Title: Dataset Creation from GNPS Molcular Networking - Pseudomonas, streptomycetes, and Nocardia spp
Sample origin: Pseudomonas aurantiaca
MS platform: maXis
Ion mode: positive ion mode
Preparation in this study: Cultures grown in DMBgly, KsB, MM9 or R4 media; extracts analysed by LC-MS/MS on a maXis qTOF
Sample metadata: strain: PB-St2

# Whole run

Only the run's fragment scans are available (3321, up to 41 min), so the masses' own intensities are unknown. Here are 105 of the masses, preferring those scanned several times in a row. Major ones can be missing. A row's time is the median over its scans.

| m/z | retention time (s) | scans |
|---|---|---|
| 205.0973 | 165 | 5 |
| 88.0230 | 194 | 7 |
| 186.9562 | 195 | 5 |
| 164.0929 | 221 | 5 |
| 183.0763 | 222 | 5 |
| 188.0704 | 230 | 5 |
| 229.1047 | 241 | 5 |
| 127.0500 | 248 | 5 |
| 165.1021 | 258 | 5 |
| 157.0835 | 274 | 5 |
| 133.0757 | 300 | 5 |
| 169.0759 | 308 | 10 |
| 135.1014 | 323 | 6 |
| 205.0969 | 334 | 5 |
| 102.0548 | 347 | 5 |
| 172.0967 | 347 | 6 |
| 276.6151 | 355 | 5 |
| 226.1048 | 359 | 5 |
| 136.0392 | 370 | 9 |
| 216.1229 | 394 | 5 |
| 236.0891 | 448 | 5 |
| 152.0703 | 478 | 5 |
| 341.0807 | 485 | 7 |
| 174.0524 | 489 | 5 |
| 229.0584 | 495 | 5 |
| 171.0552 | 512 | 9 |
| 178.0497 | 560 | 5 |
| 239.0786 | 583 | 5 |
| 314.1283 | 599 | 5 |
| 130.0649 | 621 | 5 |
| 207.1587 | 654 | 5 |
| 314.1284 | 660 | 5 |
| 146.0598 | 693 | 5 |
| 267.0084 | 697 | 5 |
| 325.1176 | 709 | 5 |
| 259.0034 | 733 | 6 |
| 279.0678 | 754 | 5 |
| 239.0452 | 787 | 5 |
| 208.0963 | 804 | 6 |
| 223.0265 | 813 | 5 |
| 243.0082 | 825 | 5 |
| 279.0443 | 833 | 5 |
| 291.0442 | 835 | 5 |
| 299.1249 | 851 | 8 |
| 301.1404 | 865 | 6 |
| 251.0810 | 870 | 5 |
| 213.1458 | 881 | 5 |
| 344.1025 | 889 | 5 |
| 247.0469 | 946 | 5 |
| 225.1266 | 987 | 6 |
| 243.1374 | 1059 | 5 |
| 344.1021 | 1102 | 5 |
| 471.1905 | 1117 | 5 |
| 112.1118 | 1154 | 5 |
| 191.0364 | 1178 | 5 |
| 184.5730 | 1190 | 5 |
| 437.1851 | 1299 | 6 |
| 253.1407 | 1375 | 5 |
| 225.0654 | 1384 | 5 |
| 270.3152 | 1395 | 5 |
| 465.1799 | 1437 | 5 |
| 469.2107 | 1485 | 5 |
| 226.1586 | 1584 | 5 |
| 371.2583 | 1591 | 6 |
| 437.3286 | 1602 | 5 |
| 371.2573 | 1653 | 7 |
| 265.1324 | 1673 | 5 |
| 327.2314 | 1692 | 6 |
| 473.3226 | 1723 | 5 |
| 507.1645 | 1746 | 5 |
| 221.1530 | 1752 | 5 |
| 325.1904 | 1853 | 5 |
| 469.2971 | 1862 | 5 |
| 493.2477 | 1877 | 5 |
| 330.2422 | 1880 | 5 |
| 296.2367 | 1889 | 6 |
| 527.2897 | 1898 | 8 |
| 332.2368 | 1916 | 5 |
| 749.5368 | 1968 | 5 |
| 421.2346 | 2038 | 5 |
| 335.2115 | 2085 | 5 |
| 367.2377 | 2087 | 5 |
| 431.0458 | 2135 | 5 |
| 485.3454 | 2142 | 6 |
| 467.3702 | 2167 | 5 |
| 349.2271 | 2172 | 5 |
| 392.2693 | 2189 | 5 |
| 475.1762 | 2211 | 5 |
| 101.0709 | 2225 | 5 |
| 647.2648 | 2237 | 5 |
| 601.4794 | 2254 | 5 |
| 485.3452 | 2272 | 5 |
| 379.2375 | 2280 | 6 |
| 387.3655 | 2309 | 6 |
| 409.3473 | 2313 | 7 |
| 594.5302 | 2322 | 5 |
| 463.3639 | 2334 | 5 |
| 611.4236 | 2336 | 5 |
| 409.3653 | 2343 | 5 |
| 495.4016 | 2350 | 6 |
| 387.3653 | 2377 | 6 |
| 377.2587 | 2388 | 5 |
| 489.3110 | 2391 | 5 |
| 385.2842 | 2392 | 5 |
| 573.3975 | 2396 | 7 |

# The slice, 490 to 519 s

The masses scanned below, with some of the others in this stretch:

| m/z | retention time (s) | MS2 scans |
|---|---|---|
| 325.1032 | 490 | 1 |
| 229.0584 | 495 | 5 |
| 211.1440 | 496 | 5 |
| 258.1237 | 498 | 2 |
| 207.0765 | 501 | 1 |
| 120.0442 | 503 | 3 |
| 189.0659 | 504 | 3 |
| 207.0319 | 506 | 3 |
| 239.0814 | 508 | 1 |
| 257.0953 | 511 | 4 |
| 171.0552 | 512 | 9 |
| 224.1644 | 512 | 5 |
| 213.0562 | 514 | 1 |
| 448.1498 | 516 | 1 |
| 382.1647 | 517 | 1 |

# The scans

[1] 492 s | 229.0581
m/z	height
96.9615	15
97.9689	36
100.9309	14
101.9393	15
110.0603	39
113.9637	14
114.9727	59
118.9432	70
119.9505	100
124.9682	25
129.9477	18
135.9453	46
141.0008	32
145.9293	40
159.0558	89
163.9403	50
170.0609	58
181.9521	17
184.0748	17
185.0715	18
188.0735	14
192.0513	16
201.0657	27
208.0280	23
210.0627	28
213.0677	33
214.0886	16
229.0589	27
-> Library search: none. No formula scored well.

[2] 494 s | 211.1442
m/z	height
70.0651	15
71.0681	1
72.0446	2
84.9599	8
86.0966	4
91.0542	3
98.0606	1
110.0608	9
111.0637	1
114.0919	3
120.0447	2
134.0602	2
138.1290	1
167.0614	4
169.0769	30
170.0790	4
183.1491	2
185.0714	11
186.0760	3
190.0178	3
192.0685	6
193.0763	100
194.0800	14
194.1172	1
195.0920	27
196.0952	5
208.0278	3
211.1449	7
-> Ion formula probably C11H19N2O2+.

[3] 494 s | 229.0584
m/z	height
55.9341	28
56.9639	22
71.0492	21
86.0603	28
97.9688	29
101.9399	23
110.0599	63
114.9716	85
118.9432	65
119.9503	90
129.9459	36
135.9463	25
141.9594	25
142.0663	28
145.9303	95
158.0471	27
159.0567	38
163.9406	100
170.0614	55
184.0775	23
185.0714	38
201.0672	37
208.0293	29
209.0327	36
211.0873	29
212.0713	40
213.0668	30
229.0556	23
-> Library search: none. No formula scored well. By mass alone: 86.0603 C4H8NO+.

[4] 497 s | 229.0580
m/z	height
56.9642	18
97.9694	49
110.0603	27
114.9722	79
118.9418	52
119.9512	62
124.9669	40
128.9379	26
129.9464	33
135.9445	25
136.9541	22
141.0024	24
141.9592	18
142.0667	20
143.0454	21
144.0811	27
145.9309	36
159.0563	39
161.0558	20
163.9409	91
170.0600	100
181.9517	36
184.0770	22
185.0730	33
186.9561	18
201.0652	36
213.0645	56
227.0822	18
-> Ion formula probably C10H10N2NaO3+. This ion alone may not settle the call. Much of the strong signal is not assigned to this ion.

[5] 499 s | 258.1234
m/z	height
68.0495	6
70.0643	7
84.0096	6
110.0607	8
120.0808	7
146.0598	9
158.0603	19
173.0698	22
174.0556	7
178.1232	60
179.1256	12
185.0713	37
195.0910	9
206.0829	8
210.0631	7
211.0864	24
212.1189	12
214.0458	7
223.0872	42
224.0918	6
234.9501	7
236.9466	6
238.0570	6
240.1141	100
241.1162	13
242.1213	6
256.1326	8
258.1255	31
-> Ion C14H16N3O2+, likely [M+H]+ of C14H15N3O2; structure open. (p = 0.83).
Peak formulas, by exact mass:
- 258.1255 = C14H16N3O2+ (precursor)
- 240.1141 = C14H14N3O+ loss of H2O
- 223.0872 = C14H11N2O+ loss of H2O + NH3
- 212.1189 = C13H14N3+ loss of CH2O2
- 211.0864 = C13H11N2O+ loss of CH5NO
- 195.0910 = C13H11N2+ loss of CH5NO2
- 185.0713 = C11H9N2O+ loss of C3H7NO
- 174.0556 = C10H8NO2+ loss of C4H8N2
- 158.0603 = C10H8NO+
- 146.0598 = C9H8NO+
- 120.0808 = C8H10N+
- 110.0607 = C6H8NO+
- 70.0643 = C4H8N+
- 68.0495 = C4H6N+

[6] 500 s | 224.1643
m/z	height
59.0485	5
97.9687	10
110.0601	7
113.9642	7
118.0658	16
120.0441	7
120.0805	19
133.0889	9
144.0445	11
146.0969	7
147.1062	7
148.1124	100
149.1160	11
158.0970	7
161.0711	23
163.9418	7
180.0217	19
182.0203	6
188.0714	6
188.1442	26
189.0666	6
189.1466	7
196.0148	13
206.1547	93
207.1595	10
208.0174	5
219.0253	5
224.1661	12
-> Ion C13H22NO2+, likely [M+H]+ of C13H21NO2; structure open. (p = 0.94). Class: Benzene and substituted derivatives.
Peak formulas, by exact mass:
- 224.1661 = C13H22NO2+ (precursor)
- 206.1547 = C13H20NO+ loss of H2O
- 188.1442 = C13H18N+ loss of 2 H2O
- 158.0970 = C11H12N+
- 148.1124 = C10H14N+ loss of C3H8O2
- 146.0969 = C10H12N+
- 120.0805 = C8H10N+
- 120.0441 = C7H6NO+
- 118.0658 = C8H8N+
- 110.0601 = C6H8NO+
- 59.0485 = C3H7O+
Ranked candidates for C13H21NO2 [M+H]+:
- 0.34 1-[N-(2-hydroxypropyl)-4-methylanilino]propan-2-ol, Cc1ccc(N(CC(C)O)CC(C)O)cc1
- 0.15 1-[N-(2-hydroxypropyl)-3-methylanilino]propan-2-ol, Cc1cccc(N(CC(C)O)CC(C)O)c1
- 0.06 1-[N-(2-hydroxypropyl)-2-methylanilino]propan-2-ol, Cc1ccccc1N(CC(C)O)CC(C)O
- 0.45 not listed

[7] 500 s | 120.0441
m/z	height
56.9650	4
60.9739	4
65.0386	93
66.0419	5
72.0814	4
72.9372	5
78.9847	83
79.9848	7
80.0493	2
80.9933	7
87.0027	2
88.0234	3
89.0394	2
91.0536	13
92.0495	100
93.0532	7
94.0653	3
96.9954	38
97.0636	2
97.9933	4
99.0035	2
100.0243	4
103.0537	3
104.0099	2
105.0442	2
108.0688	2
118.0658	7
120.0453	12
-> Ion formula C7H6NO+; adduct and structure open. (p = 0.90).
Peak formulas, by exact mass:
- 120.0453 = C7H6NO+ (precursor)
- 92.0495 = C6H6N+ loss of CO
- 65.0386 = C5H5+ loss of C2HNO

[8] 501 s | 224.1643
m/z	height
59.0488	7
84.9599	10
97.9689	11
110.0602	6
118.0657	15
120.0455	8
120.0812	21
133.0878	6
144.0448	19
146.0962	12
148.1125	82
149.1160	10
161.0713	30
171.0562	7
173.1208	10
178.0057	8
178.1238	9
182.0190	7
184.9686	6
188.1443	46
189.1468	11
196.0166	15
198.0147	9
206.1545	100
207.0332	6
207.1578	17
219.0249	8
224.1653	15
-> Ion C13H22NO2+, likely [M+H]+ of C13H21NO2; structure open. (p = 0.91). Class: Benzene and substituted derivatives.
Peak formulas, by exact mass:
- 224.1653 = C13H22NO2+ (precursor)
- 206.1545 = C13H20NO+ loss of H2O
- 188.1443 = C13H18N+ loss of 2 H2O
- 178.1238 = C11H16NO+ loss of C2H6O
- 173.1208 = C12H15N+•
- 148.1125 = C10H14N+ loss of C3H8O2
- 146.0962 = C10H12N+
- 120.0812 = C8H10N+
- 120.0455 = C7H6NO+
- 118.0657 = C8H8N+
- 110.0602 = C6H8NO+
- 59.0488 = C3H7O+
Ranked candidates for C13H21NO2 [M+H]+:
- 0.33 1-[N-(2-hydroxypropyl)-4-methylanilino]propan-2-ol, Cc1ccc(N(CC(C)O)CC(C)O)cc1
- 0.15 1-[N-(2-hydroxypropyl)-3-methylanilino]propan-2-ol, Cc1cccc(N(CC(C)O)CC(C)O)c1
- 0.06 1-[N-(2-hydroxypropyl)-2-methylanilino]propan-2-ol, Cc1ccccc1N(CC(C)O)CC(C)O
- 0.46 not listed

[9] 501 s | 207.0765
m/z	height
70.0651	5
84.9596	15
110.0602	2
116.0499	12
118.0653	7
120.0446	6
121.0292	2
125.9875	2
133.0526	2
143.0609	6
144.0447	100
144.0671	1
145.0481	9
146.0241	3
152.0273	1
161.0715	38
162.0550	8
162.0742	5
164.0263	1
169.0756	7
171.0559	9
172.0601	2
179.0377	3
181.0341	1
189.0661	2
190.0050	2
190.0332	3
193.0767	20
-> Ion C10H11N2O3+, likely [M+H]+ of C10H10N2O3; structure open. (p = 0.85).
Peak formulas, by exact mass:
- 171.0559 = C10H7N2O+ loss of 2 H2O
- 162.0550 = C9H8NO2+ loss of CH3NO
- 161.0715 = C9H9N2O+ loss of CH2O2
- 144.0447 = C9H6NO+ loss of CH5NO2
- 143.0609 = C9H7N2+ loss of CH2O2 + H2O
- 120.0446 = C7H6NO+ loss of C3H5NO2
- 118.0653 = C8H8N+ loss of C2H3NO3
- 116.0499 = C8H6N+ loss of C2H5NO3
- 70.0651 = C4H8N+

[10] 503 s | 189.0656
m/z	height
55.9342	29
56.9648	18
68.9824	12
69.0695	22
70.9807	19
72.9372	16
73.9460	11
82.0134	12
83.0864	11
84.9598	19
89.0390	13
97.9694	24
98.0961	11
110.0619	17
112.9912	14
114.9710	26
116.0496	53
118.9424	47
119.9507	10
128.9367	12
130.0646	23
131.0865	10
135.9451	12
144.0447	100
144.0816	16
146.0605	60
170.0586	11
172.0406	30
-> Ion C10H9N2O2+, likely [M+H]+ of C10H8N2O2; structure open.

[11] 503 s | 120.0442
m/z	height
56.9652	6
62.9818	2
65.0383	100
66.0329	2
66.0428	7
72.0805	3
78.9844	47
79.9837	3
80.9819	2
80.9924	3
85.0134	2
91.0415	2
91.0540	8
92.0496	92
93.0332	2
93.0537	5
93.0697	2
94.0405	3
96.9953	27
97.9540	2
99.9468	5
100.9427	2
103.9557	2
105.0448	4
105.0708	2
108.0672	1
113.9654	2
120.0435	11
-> Ion formula C7H6NO+; adduct and structure open. (p = 0.90).
Peak formulas, by exact mass:
- 120.0435 = C7H6NO+ (precursor)
- 92.0496 = C6H6N+ loss of CO
- 65.0383 = C5H5+ loss of C2HNO

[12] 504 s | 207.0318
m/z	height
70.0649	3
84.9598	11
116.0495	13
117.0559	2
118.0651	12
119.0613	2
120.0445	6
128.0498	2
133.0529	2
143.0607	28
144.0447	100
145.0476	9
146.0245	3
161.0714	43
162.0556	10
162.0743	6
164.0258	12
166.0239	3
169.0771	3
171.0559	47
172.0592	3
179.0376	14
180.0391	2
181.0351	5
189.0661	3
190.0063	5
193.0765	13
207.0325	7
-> Ion C10H8ClN2O+, likely [M+H]+ of C10H7ClN2O; structure open. (p = 0.83).
Peak formulas, by exact mass:
- 207.0325 = C10H8ClN2O+ (precursor)
- 190.0063 = C10H5ClNO+ loss of NH3
- 179.0376 = C9H8ClN2+ loss of CO
- 171.0559 = C10H7N2O+ loss of HCl
- 164.0258 = C9H7ClN+ loss of HNCO
- 144.0447 = C9H6NO+ loss of CH2ClN
- 143.0607 = C9H7N2+ loss of CHClO
- 120.0445 = C7H6NO+ loss of C3H2ClN
- 118.0651 = C8H8N+ loss of C2ClNO
- 116.0495 = C8H6N+ loss of C2H2ClNO

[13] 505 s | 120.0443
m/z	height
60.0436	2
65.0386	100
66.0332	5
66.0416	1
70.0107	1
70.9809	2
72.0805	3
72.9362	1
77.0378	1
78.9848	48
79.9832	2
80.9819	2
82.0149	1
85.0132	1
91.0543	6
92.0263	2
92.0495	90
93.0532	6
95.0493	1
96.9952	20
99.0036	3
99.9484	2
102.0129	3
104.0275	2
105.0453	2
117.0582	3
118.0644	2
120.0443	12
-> Ion formula C7H6NO+; adduct and structure open. (p = 0.90).
Peak formulas, by exact mass:
- 120.0443 = C7H6NO+ (precursor)
- 92.0495 = C6H6N+ loss of CO
- 66.0332 = C4H4N+ loss of C3H2O
- 65.0386 = C5H5+ loss of C2HNO

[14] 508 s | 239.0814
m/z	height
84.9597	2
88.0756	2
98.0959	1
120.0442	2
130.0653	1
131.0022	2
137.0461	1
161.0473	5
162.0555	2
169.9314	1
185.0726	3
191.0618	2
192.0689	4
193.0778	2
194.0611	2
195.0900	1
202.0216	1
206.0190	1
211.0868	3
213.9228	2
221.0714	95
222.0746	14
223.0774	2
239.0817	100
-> Ion C14H11N2O2+, likely [M+H]+ of C14H10N2O2; structure open. (p = 0.95).
Peak formulas, by exact mass:
- 239.0817 = C14H11N2O2+ (precursor)
- 221.0714 = C14H9N2O+ loss of H2O
Ranked candidates for C14H10N2O2 [M+H]+:
- 0.14 6-methylphenazine-1-carboxylic acid, Cc1cccc2nc3c(C(=O)O)cccc3nc12
- 0.13 CC(=O)c1cccc2nc3c(O)cccc3nc12 (in silico)
- 0.04 1-(2-hydroxyphenazin-1-yl)ethanone, CC(=O)c1c(O)ccc2nc3ccccc3nc12
- 0.69 not listed

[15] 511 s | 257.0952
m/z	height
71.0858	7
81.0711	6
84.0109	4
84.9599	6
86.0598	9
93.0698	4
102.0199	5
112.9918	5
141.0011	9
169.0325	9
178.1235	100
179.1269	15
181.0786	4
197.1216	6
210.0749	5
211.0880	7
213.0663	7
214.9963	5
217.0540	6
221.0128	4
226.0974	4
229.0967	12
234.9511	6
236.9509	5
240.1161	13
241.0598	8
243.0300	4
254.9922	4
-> Ion C11H17N2O3S+, likely [M+H]+ of C11H16N2O3S; structure open. (p = 0.74).
Peak formulas, by exact mass:
- 181.0786 = C9H13N2S+ loss of C2H4O3
- 178.1235 = C11H16NO+ loss of HNO2S
- 169.0325 = C8H9O2S+ loss of C3H8N2O
- 141.0011 = C6H5O2S+
- 86.0598 = C4H8NO+
- 81.0711 = C6H9+
- 71.0858 = C5H11+

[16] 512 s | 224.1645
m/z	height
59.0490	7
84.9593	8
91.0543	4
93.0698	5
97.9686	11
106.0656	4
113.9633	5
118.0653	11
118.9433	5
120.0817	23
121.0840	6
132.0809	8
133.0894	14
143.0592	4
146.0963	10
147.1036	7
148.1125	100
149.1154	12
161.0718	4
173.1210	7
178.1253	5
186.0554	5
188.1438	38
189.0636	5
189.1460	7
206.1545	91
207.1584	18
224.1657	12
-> Ion C13H22NO2+, likely [M+H]+ of C13H21NO2; structure open. (p = 0.96). Class: Benzene and substituted derivatives.
Peak formulas, by exact mass:
- 224.1657 = C13H22NO2+ (precursor)
- 206.1545 = C13H20NO+ loss of H2O
- 188.1438 = C13H18N+ loss of 2 H2O
- 148.1125 = C10H14N+ loss of C3H8O2
- 146.0963 = C10H12N+
- 133.0894 = C9H11N+•
- 120.0817 = C8H10N+
- 118.0653 = C8H8N+
- 93.0698 = C7H9+
- 59.0490 = C3H7O+
Ranked candidates for C13H21NO2 [M+H]+:
- 0.34 1-[N-(2-hydroxypropyl)-4-methylanilino]propan-2-ol, Cc1ccc(N(CC(C)O)CC(C)O)cc1
- 0.15 1-[N-(2-hydroxypropyl)-3-methylanilino]propan-2-ol, Cc1cccc(N(CC(C)O)CC(C)O)c1
- 0.06 1-[N-(2-hydroxypropyl)-2-methylanilino]propan-2-ol, Cc1ccccc1N(CC(C)O)CC(C)O
- 0.45 not listed

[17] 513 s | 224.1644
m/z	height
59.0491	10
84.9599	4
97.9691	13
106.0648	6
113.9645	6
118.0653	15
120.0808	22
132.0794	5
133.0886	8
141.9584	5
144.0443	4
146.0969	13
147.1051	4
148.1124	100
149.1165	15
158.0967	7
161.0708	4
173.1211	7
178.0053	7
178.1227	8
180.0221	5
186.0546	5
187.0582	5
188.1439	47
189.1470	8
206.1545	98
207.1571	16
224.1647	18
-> Ion C13H22NO2+, likely [M+H]+ of C13H21NO2; structure open. (p = 0.97). Class: Benzene and substituted derivatives.
Peak formulas, by exact mass:
- 224.1647 = C13H22NO2+ (precursor)
- 206.1545 = C13H20NO+ loss of H2O
- 188.1439 = C13H18N+ loss of 2 H2O
- 178.1227 = C11H16NO+ loss of C2H6O
- 158.0967 = C11H12N+
- 148.1124 = C10H14N+ loss of C3H8O2
- 146.0969 = C10H12N+
- 120.0808 = C8H10N+
- 118.0653 = C8H8N+
- 106.0648 = C7H8N+
- 59.0491 = C3H7O+
Ranked candidates for C13H21NO2 [M+H]+:
- 0.34 1-[N-(2-hydroxypropyl)-4-methylanilino]propan-2-ol, Cc1ccc(N(CC(C)O)CC(C)O)cc1
- 0.15 1-[N-(2-hydroxypropyl)-3-methylanilino]propan-2-ol, Cc1cccc(N(CC(C)O)CC(C)O)c1
- 0.06 1-[N-(2-hydroxypropyl)-2-methylanilino]propan-2-ol, Cc1ccccc1N(CC(C)O)CC(C)O
- 0.45 not listed

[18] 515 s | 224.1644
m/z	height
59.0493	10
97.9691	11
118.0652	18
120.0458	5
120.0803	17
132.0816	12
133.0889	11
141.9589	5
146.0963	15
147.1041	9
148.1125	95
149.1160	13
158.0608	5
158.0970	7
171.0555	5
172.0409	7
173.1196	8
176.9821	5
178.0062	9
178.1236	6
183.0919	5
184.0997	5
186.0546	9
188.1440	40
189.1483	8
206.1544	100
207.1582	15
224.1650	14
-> Ion C13H22NO2+, likely [M+H]+ of C13H21NO2; structure open. (p = 0.96). Class: Benzene and substituted derivatives.
Peak formulas, by exact mass:
- 224.1650 = C13H22NO2+ (precursor)
- 206.1544 = C13H20NO+ loss of H2O
- 188.1440 = C13H18N+ loss of 2 H2O
- 178.1236 = C11H16NO+ loss of C2H6O
- 158.0970 = C11H12N+
- 148.1125 = C10H14N+ loss of C3H8O2
- 146.0963 = C10H12N+
- 120.0803 = C8H10N+
- 118.0652 = C8H8N+
- 59.0493 = C3H7O+
Ranked candidates for C13H21NO2 [M+H]+:
- 0.34 1-[N-(2-hydroxypropyl)-4-methylanilino]propan-2-ol, Cc1ccc(N(CC(C)O)CC(C)O)cc1
- 0.15 1-[N-(2-hydroxypropyl)-3-methylanilino]propan-2-ol, Cc1cccc(N(CC(C)O)CC(C)O)c1
- 0.06 1-[N-(2-hydroxypropyl)-2-methylanilino]propan-2-ol, Cc1ccccc1N(CC(C)O)CC(C)O
- 0.45 not listed

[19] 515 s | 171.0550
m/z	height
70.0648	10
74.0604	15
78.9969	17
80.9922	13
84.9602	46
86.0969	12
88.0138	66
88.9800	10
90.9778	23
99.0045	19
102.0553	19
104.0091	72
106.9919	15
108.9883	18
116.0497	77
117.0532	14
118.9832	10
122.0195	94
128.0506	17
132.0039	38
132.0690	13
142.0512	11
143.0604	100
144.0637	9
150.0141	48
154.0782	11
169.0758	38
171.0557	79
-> Ion formula probably C10H7N2O+. This spectrum alone may not be enough to confirm it. Much of the strong signal is not assigned to this ion.

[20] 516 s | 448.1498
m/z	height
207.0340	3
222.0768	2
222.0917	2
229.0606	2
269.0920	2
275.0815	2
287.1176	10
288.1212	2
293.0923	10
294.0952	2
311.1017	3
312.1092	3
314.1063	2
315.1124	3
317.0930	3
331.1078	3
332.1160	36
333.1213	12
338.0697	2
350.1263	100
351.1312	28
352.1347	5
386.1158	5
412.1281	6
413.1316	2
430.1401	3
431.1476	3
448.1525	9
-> Ion formula probably C24H22N3O6+. (p = 0.60).
Peak formulas, by exact mass:
- 448.1525 = C24H22N3O6+ (precursor)
- 412.1281 = C24H18N3O4+ loss of 2 H2O
- 350.1263 = C20H18N2O4+•
- 332.1160 = C20H16N2O3+•
- 293.0923 = C17H13N2O3+
- 287.1176 = C19H15N2O+

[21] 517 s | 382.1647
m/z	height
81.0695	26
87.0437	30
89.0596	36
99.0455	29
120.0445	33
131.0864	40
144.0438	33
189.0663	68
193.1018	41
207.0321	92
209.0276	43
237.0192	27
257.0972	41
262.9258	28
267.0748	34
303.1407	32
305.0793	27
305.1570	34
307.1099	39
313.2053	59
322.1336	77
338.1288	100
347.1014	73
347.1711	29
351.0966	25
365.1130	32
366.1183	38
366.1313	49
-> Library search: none. No formula scored well. By mass alone: 131.0864 C10H11+, 89.0596 C4H9O2+, 87.0437 C4H7O2+, 81.0695 C6H9+.

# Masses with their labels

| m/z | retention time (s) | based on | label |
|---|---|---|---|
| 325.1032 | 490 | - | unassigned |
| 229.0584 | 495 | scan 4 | tentatively C10H10N2NaO3+ (the spectrum may be mixed) |
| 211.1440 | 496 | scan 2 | tentatively C11H19N2O2+ |
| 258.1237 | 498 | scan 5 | probably C14H15N3O2 [M+H]+ |
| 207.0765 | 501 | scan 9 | probably C10H10N2O3 [M+H]+ |
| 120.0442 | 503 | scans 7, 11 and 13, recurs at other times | C7H6NO+ (perhaps background, or a peak's tail) |
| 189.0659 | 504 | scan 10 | probably C10H8N2O2 [M+H]+ |
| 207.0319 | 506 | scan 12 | probably C10H7ClN2O [M+H]+ |
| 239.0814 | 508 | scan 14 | probably C14H10N2O2 [M+H]+ |
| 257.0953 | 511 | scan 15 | probably C11H16N2O3S [M+H]+ |
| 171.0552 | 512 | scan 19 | tentatively C10H7N2O+ (the spectrum may be mixed) |
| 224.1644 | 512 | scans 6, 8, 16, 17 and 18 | probably C13H21NO2 [M+H]+ |
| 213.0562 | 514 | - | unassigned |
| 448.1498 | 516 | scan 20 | tentatively C24H22N3O6+ |
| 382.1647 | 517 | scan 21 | unassigned |